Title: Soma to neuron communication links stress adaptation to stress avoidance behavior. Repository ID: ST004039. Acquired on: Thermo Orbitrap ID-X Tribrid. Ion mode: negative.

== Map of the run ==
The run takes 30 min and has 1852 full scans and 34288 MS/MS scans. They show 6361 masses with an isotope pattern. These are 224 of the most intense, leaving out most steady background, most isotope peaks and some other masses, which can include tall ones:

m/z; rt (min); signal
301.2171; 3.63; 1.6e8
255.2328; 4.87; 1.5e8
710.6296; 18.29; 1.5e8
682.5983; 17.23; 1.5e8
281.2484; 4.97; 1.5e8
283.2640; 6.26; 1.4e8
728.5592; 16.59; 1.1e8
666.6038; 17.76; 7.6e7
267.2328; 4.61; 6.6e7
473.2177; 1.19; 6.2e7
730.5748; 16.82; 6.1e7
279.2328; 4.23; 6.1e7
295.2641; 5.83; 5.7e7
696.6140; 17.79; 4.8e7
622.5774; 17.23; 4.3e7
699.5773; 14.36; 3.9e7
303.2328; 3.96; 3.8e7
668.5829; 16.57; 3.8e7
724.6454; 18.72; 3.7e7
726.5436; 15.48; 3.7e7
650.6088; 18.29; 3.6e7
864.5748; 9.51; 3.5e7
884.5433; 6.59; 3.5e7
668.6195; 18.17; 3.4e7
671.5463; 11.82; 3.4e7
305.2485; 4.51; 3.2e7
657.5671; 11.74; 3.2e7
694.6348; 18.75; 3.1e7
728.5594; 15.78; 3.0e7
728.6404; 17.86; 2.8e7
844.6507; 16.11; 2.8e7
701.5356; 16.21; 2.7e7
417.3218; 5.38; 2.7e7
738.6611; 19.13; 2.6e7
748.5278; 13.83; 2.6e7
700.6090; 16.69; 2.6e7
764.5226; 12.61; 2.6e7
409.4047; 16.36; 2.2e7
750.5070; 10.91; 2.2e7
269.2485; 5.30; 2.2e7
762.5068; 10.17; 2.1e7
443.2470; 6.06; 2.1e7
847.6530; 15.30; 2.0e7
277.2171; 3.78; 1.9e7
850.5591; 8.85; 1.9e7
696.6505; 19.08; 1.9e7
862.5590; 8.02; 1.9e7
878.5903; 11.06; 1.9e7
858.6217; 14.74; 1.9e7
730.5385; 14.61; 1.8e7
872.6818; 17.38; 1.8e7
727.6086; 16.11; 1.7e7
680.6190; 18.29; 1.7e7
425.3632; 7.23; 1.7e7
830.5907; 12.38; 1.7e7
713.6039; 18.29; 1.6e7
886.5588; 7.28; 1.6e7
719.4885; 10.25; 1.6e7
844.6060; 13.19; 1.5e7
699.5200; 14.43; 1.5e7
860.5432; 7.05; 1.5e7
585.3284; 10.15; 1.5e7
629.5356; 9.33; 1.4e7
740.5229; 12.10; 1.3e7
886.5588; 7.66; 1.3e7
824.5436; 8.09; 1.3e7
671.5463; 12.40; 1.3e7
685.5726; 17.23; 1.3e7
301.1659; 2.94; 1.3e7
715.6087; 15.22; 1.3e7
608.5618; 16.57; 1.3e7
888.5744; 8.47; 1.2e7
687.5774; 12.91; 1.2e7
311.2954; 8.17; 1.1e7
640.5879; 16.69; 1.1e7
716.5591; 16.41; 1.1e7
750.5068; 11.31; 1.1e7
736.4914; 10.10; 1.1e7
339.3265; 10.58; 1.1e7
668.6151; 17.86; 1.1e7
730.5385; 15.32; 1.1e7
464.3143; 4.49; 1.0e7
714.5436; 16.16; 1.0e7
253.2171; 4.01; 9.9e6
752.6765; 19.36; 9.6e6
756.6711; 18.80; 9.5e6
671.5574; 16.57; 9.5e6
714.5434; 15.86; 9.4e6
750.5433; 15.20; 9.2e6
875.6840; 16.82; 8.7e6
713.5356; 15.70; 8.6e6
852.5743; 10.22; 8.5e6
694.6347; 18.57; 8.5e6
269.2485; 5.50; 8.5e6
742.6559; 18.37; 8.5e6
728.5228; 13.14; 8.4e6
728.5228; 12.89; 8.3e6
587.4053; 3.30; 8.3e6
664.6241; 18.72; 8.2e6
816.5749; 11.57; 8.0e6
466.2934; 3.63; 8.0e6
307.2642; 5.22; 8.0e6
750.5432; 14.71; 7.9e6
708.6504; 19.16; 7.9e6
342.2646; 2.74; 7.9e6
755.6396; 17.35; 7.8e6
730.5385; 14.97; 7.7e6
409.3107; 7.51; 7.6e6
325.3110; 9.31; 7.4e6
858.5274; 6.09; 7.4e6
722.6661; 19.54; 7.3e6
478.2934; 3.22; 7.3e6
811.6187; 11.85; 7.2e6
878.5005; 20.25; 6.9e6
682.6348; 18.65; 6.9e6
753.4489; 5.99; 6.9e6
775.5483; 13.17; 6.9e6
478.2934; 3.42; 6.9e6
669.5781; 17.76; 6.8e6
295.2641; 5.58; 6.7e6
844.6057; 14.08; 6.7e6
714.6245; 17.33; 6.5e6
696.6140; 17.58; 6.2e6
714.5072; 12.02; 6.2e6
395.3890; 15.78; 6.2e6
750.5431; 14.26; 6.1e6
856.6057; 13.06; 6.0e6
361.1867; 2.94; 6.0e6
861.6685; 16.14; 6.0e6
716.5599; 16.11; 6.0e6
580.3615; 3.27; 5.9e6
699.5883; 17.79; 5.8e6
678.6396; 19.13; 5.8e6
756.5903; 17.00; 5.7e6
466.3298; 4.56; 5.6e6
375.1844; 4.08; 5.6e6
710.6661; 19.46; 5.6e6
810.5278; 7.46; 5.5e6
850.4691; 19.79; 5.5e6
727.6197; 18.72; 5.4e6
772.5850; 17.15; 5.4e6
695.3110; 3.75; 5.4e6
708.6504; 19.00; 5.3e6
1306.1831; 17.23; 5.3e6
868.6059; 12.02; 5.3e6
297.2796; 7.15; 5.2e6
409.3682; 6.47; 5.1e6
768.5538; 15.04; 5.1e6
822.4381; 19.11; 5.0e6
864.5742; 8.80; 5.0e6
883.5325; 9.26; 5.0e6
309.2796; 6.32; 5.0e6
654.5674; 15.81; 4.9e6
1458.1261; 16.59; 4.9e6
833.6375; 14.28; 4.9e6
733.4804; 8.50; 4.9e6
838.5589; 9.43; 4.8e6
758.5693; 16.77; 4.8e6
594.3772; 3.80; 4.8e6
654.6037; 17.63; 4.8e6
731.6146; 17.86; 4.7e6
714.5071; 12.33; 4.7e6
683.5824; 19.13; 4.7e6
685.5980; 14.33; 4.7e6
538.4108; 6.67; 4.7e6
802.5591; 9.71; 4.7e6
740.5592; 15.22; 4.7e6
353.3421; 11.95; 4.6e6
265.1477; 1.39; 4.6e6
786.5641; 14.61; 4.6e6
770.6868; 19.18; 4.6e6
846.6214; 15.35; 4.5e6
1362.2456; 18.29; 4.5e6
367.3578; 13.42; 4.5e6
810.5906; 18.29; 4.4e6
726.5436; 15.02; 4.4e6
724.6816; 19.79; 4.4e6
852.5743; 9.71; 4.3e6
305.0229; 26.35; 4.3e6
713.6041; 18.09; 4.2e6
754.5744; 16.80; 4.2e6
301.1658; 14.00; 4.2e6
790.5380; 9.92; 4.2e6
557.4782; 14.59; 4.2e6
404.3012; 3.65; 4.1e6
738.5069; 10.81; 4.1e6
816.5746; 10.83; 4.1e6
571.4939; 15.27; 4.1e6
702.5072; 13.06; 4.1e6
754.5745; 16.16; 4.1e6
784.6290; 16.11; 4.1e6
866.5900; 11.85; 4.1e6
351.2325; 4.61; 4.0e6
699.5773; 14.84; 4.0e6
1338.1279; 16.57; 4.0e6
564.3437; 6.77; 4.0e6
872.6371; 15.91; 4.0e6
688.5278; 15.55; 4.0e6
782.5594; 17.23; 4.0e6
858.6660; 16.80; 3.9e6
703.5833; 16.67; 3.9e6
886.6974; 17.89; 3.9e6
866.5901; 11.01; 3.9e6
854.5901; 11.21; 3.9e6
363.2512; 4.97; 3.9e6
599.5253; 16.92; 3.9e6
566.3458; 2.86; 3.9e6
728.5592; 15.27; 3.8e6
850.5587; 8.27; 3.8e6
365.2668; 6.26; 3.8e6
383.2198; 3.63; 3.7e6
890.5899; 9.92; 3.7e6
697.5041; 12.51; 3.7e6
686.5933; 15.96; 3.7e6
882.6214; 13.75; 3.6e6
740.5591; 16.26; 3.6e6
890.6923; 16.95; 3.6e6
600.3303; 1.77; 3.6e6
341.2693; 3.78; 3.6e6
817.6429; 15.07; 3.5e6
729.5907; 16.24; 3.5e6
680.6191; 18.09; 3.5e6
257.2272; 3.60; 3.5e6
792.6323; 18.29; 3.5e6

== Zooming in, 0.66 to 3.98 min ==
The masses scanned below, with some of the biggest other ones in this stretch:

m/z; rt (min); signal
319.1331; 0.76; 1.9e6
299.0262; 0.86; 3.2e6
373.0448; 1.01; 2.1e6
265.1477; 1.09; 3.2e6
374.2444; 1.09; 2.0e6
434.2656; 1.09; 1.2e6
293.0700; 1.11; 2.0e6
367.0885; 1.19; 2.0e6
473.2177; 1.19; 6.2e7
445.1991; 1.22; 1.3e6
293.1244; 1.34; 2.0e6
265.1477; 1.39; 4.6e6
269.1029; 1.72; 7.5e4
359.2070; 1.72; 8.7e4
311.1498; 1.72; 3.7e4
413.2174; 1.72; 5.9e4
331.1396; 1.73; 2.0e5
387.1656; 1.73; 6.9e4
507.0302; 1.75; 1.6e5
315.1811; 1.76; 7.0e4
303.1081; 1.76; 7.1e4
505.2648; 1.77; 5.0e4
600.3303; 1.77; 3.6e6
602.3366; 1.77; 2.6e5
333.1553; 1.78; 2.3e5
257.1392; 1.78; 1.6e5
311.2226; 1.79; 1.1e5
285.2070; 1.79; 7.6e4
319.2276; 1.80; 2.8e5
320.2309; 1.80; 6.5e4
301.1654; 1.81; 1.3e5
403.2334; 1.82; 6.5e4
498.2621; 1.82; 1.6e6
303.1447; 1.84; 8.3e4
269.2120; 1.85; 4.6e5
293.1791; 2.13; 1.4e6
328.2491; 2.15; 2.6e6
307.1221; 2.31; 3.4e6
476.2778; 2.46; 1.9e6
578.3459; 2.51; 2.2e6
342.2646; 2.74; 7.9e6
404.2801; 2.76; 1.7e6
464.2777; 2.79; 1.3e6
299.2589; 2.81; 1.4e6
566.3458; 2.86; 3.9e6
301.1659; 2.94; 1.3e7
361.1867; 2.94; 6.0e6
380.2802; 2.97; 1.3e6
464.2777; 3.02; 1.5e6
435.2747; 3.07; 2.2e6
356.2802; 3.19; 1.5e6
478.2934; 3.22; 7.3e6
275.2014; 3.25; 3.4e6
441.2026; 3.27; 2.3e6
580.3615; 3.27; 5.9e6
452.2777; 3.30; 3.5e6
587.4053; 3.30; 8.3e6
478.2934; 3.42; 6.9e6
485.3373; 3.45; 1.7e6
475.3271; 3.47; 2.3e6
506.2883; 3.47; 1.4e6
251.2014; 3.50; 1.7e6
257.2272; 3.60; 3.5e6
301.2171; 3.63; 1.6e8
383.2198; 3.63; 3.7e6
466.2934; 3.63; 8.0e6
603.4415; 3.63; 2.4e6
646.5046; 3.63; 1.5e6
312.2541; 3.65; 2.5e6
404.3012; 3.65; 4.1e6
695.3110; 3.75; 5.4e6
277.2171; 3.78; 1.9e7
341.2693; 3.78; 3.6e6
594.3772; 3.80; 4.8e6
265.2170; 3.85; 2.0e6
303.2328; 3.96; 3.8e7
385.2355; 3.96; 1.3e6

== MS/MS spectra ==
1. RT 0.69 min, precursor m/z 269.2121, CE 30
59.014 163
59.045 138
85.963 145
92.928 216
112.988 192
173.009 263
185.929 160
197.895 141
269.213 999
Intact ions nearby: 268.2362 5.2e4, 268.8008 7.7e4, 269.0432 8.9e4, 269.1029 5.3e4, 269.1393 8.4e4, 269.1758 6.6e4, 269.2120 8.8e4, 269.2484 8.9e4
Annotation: Ion formula probably C16H29O3-. This scan alone may not settle the call. The spectrum may be mixed.

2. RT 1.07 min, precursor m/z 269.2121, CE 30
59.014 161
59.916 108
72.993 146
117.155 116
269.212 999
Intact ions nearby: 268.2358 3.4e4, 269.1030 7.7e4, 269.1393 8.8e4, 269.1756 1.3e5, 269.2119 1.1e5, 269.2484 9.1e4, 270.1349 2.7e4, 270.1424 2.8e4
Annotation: Ion formula probably C16H29O3-. The spectrum may be mixed.
Annotated peaks:
- m/z 59.014 C2H3O2-
- m/z 72.993 C2HO3-
- m/z 269.212 C16H29O3- (precursor)

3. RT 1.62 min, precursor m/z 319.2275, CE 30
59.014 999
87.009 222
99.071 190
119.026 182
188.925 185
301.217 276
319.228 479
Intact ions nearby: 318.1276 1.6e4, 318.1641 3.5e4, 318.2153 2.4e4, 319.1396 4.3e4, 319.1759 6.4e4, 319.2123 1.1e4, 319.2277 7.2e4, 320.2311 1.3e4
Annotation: C20H31O3-; most likely C20H32O3 as [M-H]-. No structure assigned.
Annotated peaks:
- m/z 59.014 C2H3O2-
- m/z 87.009 C3H3O3-
- m/z 301.217 C20H29O2- (loss of H2O)
- m/z 319.228 C20H31O3- (precursor)

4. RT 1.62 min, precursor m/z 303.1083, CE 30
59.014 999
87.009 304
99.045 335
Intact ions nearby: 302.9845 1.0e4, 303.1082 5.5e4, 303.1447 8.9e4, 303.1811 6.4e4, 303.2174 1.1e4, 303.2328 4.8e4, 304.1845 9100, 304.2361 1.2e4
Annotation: The ion is C13H19O8-.
Annotated peaks:
- m/z 59.014 C2H3O2-
- m/z 87.009 C3H3O3-
- m/z 99.045 C5H7O2-

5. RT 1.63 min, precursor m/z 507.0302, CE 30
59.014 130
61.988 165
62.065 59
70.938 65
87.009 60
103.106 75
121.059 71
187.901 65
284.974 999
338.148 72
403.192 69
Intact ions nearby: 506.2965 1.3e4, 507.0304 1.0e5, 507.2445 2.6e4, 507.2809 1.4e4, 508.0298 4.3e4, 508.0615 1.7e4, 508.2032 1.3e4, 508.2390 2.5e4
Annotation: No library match. Formula: undetermined.

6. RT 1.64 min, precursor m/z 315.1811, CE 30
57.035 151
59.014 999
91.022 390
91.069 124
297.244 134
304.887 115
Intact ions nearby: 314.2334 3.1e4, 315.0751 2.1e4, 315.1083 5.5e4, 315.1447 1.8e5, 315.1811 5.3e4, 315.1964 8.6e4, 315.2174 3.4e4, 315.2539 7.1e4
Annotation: Ion formula probably C16H27O6-. The spectrum may be mixed.
Annotated peaks:
- m/z 57.035 C3H5O-
- m/z 59.014 C2H3O2-

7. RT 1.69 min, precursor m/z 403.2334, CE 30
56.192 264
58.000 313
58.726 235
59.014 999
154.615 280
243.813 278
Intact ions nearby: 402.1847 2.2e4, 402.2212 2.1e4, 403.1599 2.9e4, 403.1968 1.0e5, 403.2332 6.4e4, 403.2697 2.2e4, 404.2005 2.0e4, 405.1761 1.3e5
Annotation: Ion formula probably C20H35O8-. Some main peaks are unassigned, so the spectrum may be mixed. The spectrum may be mixed.

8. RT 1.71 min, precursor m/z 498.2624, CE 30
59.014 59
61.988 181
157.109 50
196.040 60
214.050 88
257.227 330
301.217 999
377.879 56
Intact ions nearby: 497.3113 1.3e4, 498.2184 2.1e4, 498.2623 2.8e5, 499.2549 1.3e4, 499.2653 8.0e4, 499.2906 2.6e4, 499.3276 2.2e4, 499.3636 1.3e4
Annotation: lysophosphatidylethanolamine; LPE 20:5; C25H42NO7P; [M-H]-.
Annotated peaks:
- m/z 59.014 C2H3O2-
- m/z 257.227 C19H29-
- m/z 301.217 C20H29O2-

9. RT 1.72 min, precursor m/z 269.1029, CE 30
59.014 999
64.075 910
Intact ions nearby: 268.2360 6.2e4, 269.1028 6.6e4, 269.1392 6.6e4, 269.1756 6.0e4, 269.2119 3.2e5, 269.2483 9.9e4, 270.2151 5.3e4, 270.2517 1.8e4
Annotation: The ion is C13H17O6-. This ion alone may not settle the call.
Annotated peaks:
- m/z 59.014 C2H3O2-

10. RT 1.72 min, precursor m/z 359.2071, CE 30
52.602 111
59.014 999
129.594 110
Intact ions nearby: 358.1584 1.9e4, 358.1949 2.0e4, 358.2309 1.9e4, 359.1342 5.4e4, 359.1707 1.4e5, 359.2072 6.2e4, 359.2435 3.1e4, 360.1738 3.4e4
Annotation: The ion is C18H31O7-. This scan alone may not settle the call. The spectrum may be mixed.
Annotated peaks:
- m/z 59.014 C2H3O2-

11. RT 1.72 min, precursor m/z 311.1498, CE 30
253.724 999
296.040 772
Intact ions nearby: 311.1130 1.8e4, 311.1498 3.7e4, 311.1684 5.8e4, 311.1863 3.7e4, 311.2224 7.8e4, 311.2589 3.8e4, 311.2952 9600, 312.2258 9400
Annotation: Ion formula probably C16H23O6-. This ion alone may not settle the call. The spectrum may be mixed.

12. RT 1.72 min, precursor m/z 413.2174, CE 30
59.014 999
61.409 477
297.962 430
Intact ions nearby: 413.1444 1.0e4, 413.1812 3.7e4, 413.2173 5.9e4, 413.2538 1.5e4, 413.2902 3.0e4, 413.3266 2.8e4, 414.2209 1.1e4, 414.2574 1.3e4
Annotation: Ion formula probably C21H33O8-. This scan alone may not settle the call. The spectrum may be mixed.
Annotated peaks:
- m/z 59.014 C2H3O2-

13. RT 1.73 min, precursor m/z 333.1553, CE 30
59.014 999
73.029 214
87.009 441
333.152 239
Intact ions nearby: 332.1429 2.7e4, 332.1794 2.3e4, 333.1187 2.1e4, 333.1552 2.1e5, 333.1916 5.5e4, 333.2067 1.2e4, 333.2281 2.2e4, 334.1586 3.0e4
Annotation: The ion is C15H25O8-.
Annotated peaks:
- m/z 59.014 C2H3O2-
- m/z 73.029 C3H5O2-
- m/z 87.009 C3H3O3-
- m/z 333.152 C15H25O8- (precursor)

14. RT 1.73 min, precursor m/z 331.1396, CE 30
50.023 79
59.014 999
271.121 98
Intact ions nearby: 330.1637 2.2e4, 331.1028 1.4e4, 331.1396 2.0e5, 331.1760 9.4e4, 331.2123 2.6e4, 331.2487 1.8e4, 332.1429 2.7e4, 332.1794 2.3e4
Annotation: The ion is C15H23O8-.
Annotated peaks:
- m/z 59.014 C2H3O2-

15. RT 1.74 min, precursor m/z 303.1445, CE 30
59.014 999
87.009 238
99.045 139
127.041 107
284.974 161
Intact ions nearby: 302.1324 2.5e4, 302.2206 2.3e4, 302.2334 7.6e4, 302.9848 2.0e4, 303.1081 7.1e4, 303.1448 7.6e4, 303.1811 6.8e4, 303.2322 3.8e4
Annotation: The ion is C14H23O7-.
Annotated peaks:
- m/z 59.014 C2H3O2-
- m/z 87.009 C3H3O3-
- m/z 99.045 C5H7O2-

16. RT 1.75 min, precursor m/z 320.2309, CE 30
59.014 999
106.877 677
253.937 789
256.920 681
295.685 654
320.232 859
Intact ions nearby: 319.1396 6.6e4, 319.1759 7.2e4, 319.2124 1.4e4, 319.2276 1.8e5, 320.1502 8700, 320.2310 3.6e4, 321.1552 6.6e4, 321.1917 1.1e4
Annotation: The ion is C20H31O3-. What was isolated is the M+1 isotope of that ion.

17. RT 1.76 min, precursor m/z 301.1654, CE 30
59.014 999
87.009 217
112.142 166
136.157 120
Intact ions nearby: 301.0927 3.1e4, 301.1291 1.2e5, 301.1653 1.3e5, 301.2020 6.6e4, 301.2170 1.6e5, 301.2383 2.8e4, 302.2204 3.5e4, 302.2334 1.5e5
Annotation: The ion is C15H25O6-.
Annotated peaks:
- m/z 59.014 C2H3O2-
- m/z 87.009 C3H3O3-

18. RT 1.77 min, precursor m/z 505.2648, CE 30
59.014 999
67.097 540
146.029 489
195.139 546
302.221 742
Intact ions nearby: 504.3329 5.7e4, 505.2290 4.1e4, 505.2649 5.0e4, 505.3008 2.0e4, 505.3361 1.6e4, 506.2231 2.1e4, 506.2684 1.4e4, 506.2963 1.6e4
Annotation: Ion formula probably C24H41O11-. This ion alone may not settle the call. Some main peaks are unassigned, so the spectrum may be mixed. The spectrum may be mixed.

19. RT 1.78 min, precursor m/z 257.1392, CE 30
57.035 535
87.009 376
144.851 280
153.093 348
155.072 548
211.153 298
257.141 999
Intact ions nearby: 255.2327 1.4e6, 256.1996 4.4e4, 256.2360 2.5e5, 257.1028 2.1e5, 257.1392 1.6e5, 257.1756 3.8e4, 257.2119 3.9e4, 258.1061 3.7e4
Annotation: The ion is C13H21O5-.
Annotated peaks:
- m/z 57.035 C3H5O-
- m/z 87.009 C3H3O3-
- m/z 153.093 C9H13O2-
- m/z 155.072 C8H11O3-
- m/z 257.141 C13H21O5- (precursor)

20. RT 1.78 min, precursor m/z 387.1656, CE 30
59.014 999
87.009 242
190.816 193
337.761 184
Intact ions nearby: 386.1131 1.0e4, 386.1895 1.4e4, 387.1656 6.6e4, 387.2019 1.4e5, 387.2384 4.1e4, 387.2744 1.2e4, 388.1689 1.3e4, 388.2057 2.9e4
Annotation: The ion is C18H27O9-.
Annotated peaks:
- m/z 59.014 C2H3O2-
- m/z 87.009 C3H3O3-

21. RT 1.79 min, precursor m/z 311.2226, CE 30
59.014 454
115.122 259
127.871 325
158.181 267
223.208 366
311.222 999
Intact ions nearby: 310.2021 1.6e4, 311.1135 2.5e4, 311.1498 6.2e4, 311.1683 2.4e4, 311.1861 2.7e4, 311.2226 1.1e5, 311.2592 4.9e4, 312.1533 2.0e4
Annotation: Ion formula probably C18H31O4-. The spectrum may be mixed.

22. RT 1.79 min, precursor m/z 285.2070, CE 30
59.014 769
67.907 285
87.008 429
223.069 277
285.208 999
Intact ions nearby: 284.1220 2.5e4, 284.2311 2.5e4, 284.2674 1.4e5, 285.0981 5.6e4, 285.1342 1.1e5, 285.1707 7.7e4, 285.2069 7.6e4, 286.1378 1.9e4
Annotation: The ion is C16H29O4-.
Annotated peaks:
- m/z 59.014 C2H3O2-
- m/z 87.008 C3H3O3-
- m/z 285.208 C16H29O4- (precursor)

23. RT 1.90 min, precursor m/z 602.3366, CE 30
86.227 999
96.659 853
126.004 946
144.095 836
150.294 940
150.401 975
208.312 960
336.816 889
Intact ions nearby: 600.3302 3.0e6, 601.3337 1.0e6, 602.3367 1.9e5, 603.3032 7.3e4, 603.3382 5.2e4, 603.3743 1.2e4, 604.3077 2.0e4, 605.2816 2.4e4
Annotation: Ion formula probably C30H51NO9P-. What was isolated is the M+2 isotope of that ion.

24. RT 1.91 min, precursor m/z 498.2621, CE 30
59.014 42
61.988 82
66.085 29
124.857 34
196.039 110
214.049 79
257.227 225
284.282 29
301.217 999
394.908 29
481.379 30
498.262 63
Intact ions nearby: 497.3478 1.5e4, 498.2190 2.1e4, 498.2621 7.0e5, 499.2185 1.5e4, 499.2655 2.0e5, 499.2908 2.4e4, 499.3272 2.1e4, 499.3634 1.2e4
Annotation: LPE 20:5, C25H42NO7P, [M-H]-; lysophosphatidylethanolamine by its class-specific fragments.
Annotated peaks:
- m/z 59.014 C2H3O2-
- m/z 214.049 C5H13NO6P-
- m/z 257.227 C19H29-
- m/z 301.217 C20H29O2-
- m/z 498.262 C25H41NO7P- (precursor)

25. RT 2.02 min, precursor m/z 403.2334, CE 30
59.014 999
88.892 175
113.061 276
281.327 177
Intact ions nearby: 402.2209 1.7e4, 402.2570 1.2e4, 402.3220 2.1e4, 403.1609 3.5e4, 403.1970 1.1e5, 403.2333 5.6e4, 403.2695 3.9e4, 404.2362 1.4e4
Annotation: The ion is C20H35O8-.
Annotated peaks:
- m/z 59.014 C2H3O2-
- m/z 113.061 C6H9O2-

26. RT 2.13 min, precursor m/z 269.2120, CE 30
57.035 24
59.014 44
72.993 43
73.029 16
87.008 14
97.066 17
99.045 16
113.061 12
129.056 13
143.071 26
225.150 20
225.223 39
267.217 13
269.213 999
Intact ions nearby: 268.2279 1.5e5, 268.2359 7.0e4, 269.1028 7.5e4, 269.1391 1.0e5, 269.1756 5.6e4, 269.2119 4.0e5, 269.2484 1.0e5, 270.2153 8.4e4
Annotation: C16H29O3-; most likely C16H30O3 as [M-H]-. No structure assigned.
Annotated peaks:
- m/z 57.035 C3H5O-
- m/z 59.014 C2H3O2-
- m/z 72.993 C2HO3-
- m/z 73.029 C3H5O2-
- m/z 87.008 C3H3O3-
- m/z 97.066 C6H9O-
- m/z 99.045 C5H7O2-
- m/z 113.061 C6H9O2-
- m/z 129.056 C6H9O3-
- m/z 143.071 C7H11O3-
- m/z 225.150 C13H21O3- (loss of C3H8)
- m/z 225.223 C15H29O- (loss of CO2)
- m/z 269.213 C16H29O3- (precursor)

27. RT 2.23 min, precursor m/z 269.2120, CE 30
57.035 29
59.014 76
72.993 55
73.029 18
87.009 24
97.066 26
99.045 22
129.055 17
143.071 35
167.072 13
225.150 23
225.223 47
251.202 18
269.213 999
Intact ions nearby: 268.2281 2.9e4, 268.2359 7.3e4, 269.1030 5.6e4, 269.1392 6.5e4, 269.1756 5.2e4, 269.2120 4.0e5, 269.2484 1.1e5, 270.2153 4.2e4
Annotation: C16H29O3-; most likely C16H30O3 as [M-H]-. No structure assigned.
Annotated peaks:
- m/z 57.035 C3H5O-
- m/z 59.014 C2H3O2-
- m/z 72.993 C2HO3-
- m/z 73.029 C3H5O2-
- m/z 87.009 C3H3O3-
- m/z 97.066 C6H9O-
- m/z 99.045 C5H7O2-
- m/z 129.055 C6H9O3-
- m/z 143.071 C7H11O3-
- m/z 225.150 C13H21O3- (loss of C3H8)
- m/z 225.223 C15H29O- (loss of CO2)
- m/z 251.202 C16H27O2- (loss of H2O)
- m/z 269.213 C16H29O3- (precursor)

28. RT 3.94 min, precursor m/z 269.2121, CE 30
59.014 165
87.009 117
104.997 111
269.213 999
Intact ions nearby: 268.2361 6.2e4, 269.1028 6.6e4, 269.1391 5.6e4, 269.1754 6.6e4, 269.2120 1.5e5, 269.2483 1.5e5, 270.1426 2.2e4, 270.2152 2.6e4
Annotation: The ion is C16H29O3-.
Annotated peaks:
- m/z 59.014 C2H3O2-
- m/z 87.009 C3H3O3-
- m/z 269.213 C16H29O3- (precursor)

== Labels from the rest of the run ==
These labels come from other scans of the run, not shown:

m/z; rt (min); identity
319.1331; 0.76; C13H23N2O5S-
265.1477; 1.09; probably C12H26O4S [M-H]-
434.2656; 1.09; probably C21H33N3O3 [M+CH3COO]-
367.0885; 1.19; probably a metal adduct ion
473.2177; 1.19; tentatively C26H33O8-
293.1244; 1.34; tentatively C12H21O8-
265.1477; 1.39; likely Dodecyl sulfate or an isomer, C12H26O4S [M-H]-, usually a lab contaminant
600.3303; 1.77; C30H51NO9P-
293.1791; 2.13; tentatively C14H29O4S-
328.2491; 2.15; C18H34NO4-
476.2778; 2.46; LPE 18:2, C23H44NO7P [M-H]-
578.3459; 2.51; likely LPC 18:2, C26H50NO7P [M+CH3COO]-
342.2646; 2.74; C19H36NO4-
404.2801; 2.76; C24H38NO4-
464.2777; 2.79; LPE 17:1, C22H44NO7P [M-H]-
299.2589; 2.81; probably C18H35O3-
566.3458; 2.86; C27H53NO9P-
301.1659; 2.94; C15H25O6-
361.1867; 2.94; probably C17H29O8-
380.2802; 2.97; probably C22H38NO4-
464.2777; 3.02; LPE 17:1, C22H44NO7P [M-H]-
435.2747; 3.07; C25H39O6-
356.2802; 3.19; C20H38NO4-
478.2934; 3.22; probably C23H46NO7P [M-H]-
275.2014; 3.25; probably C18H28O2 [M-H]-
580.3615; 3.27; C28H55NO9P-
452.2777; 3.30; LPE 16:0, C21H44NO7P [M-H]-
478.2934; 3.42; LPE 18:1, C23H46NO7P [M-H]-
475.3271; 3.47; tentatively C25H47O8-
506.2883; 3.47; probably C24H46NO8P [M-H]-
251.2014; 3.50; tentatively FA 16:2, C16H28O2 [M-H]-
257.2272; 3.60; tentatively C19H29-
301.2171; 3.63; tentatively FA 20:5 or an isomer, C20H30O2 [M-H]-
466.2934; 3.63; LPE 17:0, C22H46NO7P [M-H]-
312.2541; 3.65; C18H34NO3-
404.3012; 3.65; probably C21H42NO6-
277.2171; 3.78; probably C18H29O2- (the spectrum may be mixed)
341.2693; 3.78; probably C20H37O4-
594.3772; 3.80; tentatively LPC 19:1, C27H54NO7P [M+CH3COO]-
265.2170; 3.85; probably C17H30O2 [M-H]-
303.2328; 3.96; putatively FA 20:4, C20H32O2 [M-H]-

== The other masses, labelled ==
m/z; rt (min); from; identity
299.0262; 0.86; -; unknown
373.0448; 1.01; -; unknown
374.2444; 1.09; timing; probably [M-H]- of the molecule that gives 434.2656 (C21H33N3O3)
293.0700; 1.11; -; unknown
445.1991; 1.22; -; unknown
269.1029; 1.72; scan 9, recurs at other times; probably C13H17O6- (perhaps background, or a peak's tail)
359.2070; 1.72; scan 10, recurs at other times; probably C18H31O7- (the spectrum may be mixed) (perhaps background, or a peak's tail)
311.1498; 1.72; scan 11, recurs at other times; tentatively C16H23O6- (the spectrum may be mixed) (perhaps background, or a peak's tail)
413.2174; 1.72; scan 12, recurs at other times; tentatively C21H33O8- (the spectrum may be mixed) (perhaps background, or a peak's tail)
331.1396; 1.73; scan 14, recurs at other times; C15H23O8- (perhaps background, or a peak's tail)
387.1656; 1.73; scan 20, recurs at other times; C18H27O9- (perhaps background, or a peak's tail)
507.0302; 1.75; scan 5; unknown
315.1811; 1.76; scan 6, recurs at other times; tentatively C16H27O6- (the spectrum may be mixed) (perhaps background, or a peak's tail)
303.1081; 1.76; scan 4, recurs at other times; C13H19O8- (perhaps background, or a peak's tail)
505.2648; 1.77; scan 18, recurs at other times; tentatively C24H41O11- (the spectrum may be mixed) (perhaps background, or a peak's tail)
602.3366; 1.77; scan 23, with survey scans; probably an isotope peak of 600.3303
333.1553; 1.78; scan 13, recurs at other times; C15H25O8- (perhaps background, or a peak's tail)
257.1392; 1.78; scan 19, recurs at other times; C13H21O5- (perhaps background, or a peak's tail)
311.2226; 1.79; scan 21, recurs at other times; tentatively C18H31O4- (the spectrum may be mixed) (perhaps background, or a peak's tail)
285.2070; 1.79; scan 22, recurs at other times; C16H29O4- (perhaps background, or a peak's tail)
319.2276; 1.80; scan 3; probably C20H32O3 [M-H]-
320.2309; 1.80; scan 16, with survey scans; probably an isotope peak of 319.2276
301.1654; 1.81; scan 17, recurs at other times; C15H25O6- (perhaps background, or a peak's tail)
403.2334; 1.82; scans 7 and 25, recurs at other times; tentatively C20H35O8- (the spectrum may be mixed) (perhaps background, or a peak's tail)
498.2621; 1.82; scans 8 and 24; LPE 20:5, C25H42NO7P [M-H]-
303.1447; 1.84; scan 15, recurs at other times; C14H23O7- (perhaps background, or a peak's tail)
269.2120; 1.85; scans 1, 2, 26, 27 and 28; probably C16H30O3 [M-H]-
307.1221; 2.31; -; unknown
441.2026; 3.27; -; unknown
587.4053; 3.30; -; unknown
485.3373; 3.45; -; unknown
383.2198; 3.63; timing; probably [M-H+CH3COONa]- of the molecule that gives 301.2171 (tentatively FA 20:5 or an isomer)
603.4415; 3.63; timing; probably [2M-H]- of the molecule that gives 301.2171 (tentatively FA 20:5 or an isomer)
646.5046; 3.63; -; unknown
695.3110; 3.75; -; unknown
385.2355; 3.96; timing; probably [M-H+CH3COONa]- of the molecule that gives 303.2328 (putatively FA 20:4)

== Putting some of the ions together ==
- At 1.09 min, 2 masses probably come from one molecule, C21H33N3O3: 434.2656 [M+CH3COO]- and 374.2444 [M-H]-.
- At 3.63 min, 3 masses probably come from one molecule, tentatively FA 20:5 or an isomer (C20H30O2): 301.2171 [M-H]-, 383.2198 [M-H+CH3COONa]- and 603.4415 [2M-H]-.
- At 3.96 min, 2 masses probably come from one molecule, putatively FA 20:4 (C20H32O2): 303.2328 [M-H]- and 385.2355 [M-H+CH3COONa]-.